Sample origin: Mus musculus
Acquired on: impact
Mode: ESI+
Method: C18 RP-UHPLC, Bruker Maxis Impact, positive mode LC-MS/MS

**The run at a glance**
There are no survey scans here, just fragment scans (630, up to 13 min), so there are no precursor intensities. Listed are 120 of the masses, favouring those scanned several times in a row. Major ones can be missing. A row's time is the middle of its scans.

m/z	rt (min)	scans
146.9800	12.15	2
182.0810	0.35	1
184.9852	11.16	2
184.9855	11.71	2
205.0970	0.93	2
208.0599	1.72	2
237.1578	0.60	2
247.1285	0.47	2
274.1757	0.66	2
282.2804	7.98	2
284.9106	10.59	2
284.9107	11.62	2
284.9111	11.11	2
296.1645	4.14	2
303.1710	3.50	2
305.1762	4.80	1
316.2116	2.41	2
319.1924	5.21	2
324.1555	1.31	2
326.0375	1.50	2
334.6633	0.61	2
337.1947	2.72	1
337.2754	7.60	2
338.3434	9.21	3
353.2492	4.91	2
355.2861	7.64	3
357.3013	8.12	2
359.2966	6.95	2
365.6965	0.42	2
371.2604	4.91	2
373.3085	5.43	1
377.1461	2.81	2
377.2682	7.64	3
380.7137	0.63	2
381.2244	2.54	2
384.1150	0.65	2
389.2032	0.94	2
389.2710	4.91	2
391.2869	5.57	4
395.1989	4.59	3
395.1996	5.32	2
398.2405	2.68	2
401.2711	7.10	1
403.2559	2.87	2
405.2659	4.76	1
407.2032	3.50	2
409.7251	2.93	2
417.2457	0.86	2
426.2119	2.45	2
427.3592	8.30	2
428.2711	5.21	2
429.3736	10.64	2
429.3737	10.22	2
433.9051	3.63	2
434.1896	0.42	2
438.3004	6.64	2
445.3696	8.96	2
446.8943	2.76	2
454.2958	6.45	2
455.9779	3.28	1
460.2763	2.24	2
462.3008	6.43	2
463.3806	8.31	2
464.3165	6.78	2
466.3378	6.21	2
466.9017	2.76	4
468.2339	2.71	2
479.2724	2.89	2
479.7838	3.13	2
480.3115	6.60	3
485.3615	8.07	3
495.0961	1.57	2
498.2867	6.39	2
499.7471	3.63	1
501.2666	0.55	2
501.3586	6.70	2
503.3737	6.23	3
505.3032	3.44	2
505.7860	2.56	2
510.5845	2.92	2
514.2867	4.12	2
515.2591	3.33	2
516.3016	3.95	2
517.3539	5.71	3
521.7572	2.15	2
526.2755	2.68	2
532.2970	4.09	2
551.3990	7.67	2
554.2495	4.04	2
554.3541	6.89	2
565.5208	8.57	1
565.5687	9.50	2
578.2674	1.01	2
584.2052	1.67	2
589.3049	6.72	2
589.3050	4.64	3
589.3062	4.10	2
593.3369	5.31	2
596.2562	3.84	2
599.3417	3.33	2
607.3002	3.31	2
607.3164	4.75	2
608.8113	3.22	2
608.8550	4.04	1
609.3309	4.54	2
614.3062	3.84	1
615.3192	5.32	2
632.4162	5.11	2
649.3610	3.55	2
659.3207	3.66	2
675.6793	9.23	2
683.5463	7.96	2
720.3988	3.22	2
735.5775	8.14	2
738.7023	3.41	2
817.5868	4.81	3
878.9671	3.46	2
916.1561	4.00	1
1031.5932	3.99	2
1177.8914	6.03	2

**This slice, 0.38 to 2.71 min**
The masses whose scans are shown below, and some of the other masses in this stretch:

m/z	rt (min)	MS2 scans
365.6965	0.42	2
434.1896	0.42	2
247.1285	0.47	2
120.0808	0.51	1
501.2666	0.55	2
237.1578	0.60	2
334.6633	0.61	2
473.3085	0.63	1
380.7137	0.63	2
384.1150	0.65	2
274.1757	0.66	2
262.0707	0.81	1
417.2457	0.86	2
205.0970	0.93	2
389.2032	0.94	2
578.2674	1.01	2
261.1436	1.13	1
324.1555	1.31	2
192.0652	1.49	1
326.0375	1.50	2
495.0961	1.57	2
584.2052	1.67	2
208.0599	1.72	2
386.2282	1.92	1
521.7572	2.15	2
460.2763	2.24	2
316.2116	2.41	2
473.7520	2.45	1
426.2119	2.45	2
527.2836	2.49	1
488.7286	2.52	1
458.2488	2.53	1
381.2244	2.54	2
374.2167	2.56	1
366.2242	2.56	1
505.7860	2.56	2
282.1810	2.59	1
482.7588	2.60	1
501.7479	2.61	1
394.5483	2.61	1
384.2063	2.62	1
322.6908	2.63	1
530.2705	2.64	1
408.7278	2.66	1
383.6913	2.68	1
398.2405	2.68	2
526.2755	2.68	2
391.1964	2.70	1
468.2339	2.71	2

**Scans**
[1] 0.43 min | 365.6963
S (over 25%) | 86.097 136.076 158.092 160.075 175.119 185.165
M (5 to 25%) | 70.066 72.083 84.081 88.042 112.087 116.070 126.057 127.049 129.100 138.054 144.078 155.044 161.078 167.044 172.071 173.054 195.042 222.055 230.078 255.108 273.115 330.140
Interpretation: Fragments with one fitting formula: 116.070 C5H10NO2+, 86.097 C5H12N+, 84.081 C5H10N+, 70.066 C4H8N+.

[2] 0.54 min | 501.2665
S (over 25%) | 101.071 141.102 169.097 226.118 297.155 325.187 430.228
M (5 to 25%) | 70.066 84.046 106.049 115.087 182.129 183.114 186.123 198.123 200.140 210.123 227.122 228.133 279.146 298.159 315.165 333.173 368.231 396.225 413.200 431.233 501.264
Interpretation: Likely formula C21H36N6O8 ([M+H]+, ion C21H37N6O8+). Confidence 0.97. Likely class: Polypeptides.
Assigned peaks:
- 501.264: C21H37N6O8+ precursor
- 430.228: C18H32N5O7+ loss of C3H5NO
- 396.225: C18H30N5O5+
- 333.173: C8H25N6O8+
- 228.133: C5H18N5O5+
- 200.140: C9H18N3O2+
- 198.123: C9H16N3O2+
- 183.114: C9H15N2O2+
- 182.129: C9H16N3O+
- 169.097: C8H13N2O2+
- 141.102: C7H13N2O+
- 115.087: C5H11N2O+
- 101.071: C4H9N2O+
- 84.046: C4H6NO+
- 70.066: C4H8N+
Candidates for C21H36N6O8 [M+H]+, with the chance of each:
- CC(N)C(=O)N1CCCC1C(=O)NC(CCC(N)=O)C(=O)NC(C(=O)NC(CO)C(=O)O)C(C)C (in silico), p=20%
- other, p=80%

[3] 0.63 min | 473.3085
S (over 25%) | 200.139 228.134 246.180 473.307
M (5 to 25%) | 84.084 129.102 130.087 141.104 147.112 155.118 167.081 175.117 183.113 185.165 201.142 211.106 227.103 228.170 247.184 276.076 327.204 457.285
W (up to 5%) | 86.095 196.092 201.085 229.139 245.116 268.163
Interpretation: Likely formula C21H40N6O6 ([M+H]+, ion C21H41N6O6+). Confidence 0.98. Likely class: Polypeptides.
Assigned peaks:
- 473.307: C21H41N6O6+ precursor
- 327.204: C15H27N4O4+
- 268.163: C8H22N5O5+
- 227.103: C10H15N2O4+
- 185.165: C10H21N2O+
- 183.113: C9H15N2O2+
- 167.081: C8H11N2O2+
- 155.118: C8H15N2O+
- 130.087: C6H12NO2+
- 129.102: C6H13N2O+
Candidates for C21H40N6O6 [M+H]+, with the chance of each:
- CC(C)CC(NC(=O)C(N)CC(N)=O)C(=O)NC(C(=O)NC(CCCCN)C(=O)O)C(C)C (in silico), p=8%
- CCC(C)C(NC(=O)C(N)CC(N)=O)C(=O)NC(C(=O)NC(CCCCN)C(=O)O)C(C)C (in silico), p=6%
- other, p=86%

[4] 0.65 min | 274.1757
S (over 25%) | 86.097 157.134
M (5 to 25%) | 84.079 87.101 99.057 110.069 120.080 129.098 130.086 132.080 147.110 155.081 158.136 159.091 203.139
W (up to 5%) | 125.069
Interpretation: Likely formula C12H23N3O4 ([M+H]+, ion C12H24N3O4+). Confidence 0.95.
Assigned peaks:
- 203.139: C9H19N2O3+ loss of C3H5NO
- 159.091: C10H11N2+
- 157.134: C8H17N2O+
- 132.080: C9H10N+
- 130.086: C6H12NO2+
- 120.080: C8H10N+
- 86.097: C5H12N+
Candidates for C12H23N3O4 [M+H]+, with the chance of each:
- Ala-Leu-Ala, CC(C)CC(NC(=O)C(C)N)C(=O)NC(C)C(=O)O, p=17%
- Ala-Ile-Ala, CCC(C)C(NC(=O)C(C)N)C(=O)NC(C)C(=O)O, p=10%
- Ala-Ala-Ile, CCC(C)C(NC(=O)C(C)NC(=O)C(C)N)C(=O)O, p=7%
- Leu-Ala-Ala, CC(C)CC(N)C(=O)NC(C)C(=O)NC(C)C(=O)O, p=4%
- other, p=62%

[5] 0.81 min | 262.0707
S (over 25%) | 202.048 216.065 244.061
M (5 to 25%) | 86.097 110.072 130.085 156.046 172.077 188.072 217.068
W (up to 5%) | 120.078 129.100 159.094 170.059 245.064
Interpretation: Mass differences fit H2O to 244.061, CH2O2 to 216.065, C2H4O2 to 202.048. Ranked ion formulas (unconfirmed): C13H12NO5+ 0.84; C11H13NNaO5+ 0.11. If right, neutral C13H11NO5, [M+H]+. Assuming C13H12NO5+: assigned ions: 244.061 C13H10NO4+, 216.065 C12H10NO3+, 188.072 C11H10NO2+, 172.077 C11H10NO+.

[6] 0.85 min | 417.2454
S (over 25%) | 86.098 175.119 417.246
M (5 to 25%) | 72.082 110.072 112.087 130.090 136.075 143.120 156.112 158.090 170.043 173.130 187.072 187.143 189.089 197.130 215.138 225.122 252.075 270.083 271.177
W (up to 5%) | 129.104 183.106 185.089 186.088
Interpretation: Likely formula C17H32N6O6 ([M+H]+, ion C17H33N6O6+). Confidence 0.86. Likely class: Polypeptides. A better scan would help confirm this.
Assigned peaks:
- 417.246: C17H33N6O6+ precursor
- 271.177: C12H23N4O3+
- 189.089: C8H9N6+
- 187.072: C7H11N2O4+
- 186.088: C7H12N3O3+
- 175.119: C6H15N4O2+
- 173.130: C8H17N2O2+
- 112.087: C5H10N3+
- 110.072: C5H8N3+
- 86.098: C5H12N+
- 72.082: C4H10N+

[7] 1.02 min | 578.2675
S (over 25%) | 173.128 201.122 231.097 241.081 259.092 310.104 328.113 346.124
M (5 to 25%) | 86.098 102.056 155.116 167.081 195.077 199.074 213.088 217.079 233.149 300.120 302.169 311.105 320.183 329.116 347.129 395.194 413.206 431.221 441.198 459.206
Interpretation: Likely formula C23H39N5O12 ([M+H]+, ion C23H40N5O12+). Confidence 0.86. Likely class: Polypeptides. A better scan would help confirm this.
Assigned peaks:
- 346.124: C13H20N3O8+
- 328.113: C13H18N3O7+
- 320.183: C13H26N3O6+
- 310.104: C13H16N3O6+
- 302.169: C8H24N5O7+
- 300.120: C12H18N3O6+
- 213.088: C9H13N2O4+
- 199.074: C11H9N3O+•
- 195.077: C9H11N2O3+
- 167.081: C8H11N2O2+
- 102.056: C4H8NO2+
- 86.098: C5H12N+

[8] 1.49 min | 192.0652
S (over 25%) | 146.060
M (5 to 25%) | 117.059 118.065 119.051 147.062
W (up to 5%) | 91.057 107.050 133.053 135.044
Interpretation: C10H9NO3, seen as [M+H]+. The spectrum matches 5-hydroxyindole-3-acetic acid, c1(CC(=O)O)c[nH]c2ccc(O)cc12 (MSI level 2). Compound class: Indoles and derivatives.
Assigned peaks:
- 146.060: C9H8NO+ loss of CH2O2
- 118.065: C8H8N+ loss of C2H2O3

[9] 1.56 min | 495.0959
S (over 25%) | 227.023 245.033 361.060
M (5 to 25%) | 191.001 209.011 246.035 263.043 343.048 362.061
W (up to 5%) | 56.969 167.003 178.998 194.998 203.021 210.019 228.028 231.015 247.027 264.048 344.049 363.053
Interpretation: Ranked ion formulas (unconfirmed): C22H23O11S+ 0.11.

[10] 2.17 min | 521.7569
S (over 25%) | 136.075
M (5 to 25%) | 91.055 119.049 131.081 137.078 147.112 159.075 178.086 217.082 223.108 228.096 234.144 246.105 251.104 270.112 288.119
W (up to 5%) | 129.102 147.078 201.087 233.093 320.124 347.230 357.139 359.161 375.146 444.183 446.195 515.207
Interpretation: Fragments with one fitting formula: 131.081 C5H11N2O2+, 91.055 C7H7+.

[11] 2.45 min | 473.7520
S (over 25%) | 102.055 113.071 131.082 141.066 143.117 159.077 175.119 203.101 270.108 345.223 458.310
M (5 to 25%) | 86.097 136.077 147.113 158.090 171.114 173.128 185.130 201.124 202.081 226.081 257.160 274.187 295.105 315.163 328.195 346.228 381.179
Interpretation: Fragments with one fitting formula: 141.066 C6H9N2O2+, 113.071 C5H9N2O+, 102.055 C4H8NO2+, 86.097 C5H12N+.

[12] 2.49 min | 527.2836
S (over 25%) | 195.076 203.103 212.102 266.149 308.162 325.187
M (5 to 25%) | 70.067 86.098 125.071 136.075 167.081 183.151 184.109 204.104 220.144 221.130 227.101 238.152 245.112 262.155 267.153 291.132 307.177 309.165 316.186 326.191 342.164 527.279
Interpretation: Likely formula C23H38N6O8 ([M+H]+, ion C23H39N6O8+). Confidence 0.92.
Assigned peaks:
- 527.279: C23H39N6O8+ precursor
- 342.164: C10H24N5O8+
- 308.162: C15H22N3O4+
- 291.132: C10H19N4O6+
- 262.155: C14H20N3O2+
- 238.152: C7H20N5O4+
- 221.130: C12H17N2O2+
- 220.144: C12H18N3O+
- 203.103: C8H15N2O4+
- 184.109: C8H14N3O2+
- 183.151: C10H19N2O+
- 167.081: C8H11N2O2+
- 136.075: C8H10NO+
- 125.071: C6H9N2O+
- 86.098: C5H12N+
Candidates for C23H38N6O8 [M+H]+, with the chance of each:
- CC(C)CC(NC(=O)C1CCCN1C(=O)C(N)CC(N)=O)C(=O)N1CCCC1C(=O)NC(CO)C(=O)O (in silico), p=7%
- CCC(C)C(NC(=O)C1CCCN1C(=O)C(N)CC(N)=O)C(=O)N1CCCC1C(=O)NC(CO)C(=O)O (in silico), p=4%
- other, p=89%

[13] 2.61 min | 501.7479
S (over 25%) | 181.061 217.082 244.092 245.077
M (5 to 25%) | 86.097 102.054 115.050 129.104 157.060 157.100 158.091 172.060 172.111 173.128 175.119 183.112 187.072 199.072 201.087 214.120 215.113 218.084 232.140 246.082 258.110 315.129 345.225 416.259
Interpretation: Fragments with one fitting formula: 129.104 C6H13N2O+, 115.050 C4H7N2O2+, 86.097 C5H12N+.

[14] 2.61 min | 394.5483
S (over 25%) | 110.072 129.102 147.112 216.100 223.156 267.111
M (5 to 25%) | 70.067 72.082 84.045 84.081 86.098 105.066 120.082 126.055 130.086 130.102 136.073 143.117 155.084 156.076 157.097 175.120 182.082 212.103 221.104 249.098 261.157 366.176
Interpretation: Fragments with one fitting formula: 147.112 C6H15N2O2+, 120.082 C8H10N+, 105.066 C3H9N2O2+, 86.098 C5H12N+, 84.081 C5H10N+, 84.045 C4H6NO+, 72.082 C4H10N+.

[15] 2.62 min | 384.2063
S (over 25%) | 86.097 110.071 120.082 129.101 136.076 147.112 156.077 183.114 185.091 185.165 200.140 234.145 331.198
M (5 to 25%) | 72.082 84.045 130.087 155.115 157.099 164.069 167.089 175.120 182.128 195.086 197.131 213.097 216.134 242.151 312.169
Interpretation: Fragments with one fitting formula: 156.077 C6H10N3O2+, 130.087 C6H12NO2+, 120.082 C8H10N+, 86.097 C5H12N+, 84.045 C4H6NO+, 72.082 C4H10N+.

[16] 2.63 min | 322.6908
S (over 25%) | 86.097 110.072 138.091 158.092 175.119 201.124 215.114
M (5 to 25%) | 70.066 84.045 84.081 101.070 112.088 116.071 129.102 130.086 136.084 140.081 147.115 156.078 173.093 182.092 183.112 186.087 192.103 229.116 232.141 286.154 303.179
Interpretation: Fragments with one fitting formula: 116.071 C5H10NO2+, 86.097 C5H12N+, 84.081 C5H10N+, 84.045 C4H6NO+, 70.066 C4H8N+.

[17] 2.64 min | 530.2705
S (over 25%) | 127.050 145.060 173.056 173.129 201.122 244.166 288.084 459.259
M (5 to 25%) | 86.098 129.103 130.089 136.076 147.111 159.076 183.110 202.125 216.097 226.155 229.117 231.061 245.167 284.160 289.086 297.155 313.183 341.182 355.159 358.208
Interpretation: Fragments with one fitting formula: 173.056 C6H9N2O4+, 159.076 C6H11N2O3+, 129.103 C6H13N2O+.

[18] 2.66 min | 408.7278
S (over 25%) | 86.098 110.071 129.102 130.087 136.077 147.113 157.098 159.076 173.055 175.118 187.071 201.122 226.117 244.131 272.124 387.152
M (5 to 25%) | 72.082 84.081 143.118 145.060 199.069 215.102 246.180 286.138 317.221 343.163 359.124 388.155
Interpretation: Fragments with one fitting formula: 136.077 C8H10NO+, 110.071 C5H8N3+, 86.098 C5H12N+, 84.081 C5H10N+, 72.082 C4H10N+.

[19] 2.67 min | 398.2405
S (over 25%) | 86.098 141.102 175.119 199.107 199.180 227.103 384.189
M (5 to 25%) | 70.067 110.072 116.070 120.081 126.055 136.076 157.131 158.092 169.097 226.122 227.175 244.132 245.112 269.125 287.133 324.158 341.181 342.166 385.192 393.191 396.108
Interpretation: Fragments with one fitting formula: 158.092 C6H12N3O2+, 120.081 C8H10N+, 86.098 C5H12N+.

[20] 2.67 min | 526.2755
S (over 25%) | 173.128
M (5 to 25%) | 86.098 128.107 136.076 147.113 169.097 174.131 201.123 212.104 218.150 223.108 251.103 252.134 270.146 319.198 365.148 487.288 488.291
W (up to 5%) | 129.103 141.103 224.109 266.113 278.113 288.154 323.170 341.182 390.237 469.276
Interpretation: Fragments with one fitting formula: 147.113 C6H15N2O2+, 86.098 C5H12N+. Ranked ion formulas (unconfirmed): C29H40N3O4S+ 0.09.

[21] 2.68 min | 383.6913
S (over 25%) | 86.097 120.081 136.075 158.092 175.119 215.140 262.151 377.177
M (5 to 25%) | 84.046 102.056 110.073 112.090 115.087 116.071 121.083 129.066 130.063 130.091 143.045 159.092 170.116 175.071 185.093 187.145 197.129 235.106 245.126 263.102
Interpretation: Fragments with one fitting formula: 159.092 C10H11N2+, 143.045 C5H7N2O3+, 129.066 C5H9N2O2+, 120.081 C8H10N+, 116.071 C5H10NO2+, 115.087 C5H11N2O+, 102.056 C4H8NO2+, 86.097 C5H12N+.

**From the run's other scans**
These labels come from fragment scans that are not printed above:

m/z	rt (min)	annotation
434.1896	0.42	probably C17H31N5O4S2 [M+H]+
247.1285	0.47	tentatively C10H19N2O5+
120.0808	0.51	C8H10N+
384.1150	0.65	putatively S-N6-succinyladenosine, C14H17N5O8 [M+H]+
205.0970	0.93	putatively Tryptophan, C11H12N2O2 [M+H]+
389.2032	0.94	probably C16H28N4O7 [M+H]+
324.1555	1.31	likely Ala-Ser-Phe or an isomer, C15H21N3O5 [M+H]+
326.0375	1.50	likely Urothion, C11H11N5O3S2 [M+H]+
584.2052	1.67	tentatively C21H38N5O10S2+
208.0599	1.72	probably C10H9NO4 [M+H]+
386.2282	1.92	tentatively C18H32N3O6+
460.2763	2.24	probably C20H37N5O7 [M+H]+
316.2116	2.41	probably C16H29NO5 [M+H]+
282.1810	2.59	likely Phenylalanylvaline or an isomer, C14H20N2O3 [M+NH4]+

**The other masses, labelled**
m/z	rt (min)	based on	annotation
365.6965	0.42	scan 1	unassigned
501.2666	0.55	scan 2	probably C21H36N6O8 [M+H]+
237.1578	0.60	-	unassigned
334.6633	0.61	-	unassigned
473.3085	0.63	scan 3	probably C21H40N6O6 [M+H]+
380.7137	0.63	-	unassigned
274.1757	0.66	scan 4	probably C12H23N3O4 [M+H]+
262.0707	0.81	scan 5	unassigned
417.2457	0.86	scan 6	probably C17H32N6O6 [M+H]+
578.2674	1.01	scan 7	probably C23H39N5O12 [M+H]+
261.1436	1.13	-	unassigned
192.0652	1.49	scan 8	putatively 5-hydroxyindole-3-acetic acid, C10H9NO3 [M+H]+
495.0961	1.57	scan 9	unassigned
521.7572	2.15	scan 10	unassigned
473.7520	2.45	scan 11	unassigned
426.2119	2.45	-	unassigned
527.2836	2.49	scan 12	probably C23H38N6O8 [M+H]+
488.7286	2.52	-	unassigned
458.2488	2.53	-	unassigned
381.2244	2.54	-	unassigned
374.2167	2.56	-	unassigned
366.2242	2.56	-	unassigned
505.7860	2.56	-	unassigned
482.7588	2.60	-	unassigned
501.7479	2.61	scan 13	unassigned
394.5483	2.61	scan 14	unassigned
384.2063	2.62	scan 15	unassigned
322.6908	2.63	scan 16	unassigned
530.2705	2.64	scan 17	unassigned
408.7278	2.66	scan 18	unassigned
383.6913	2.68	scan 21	unassigned
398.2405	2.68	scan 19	unassigned
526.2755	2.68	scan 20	unassigned
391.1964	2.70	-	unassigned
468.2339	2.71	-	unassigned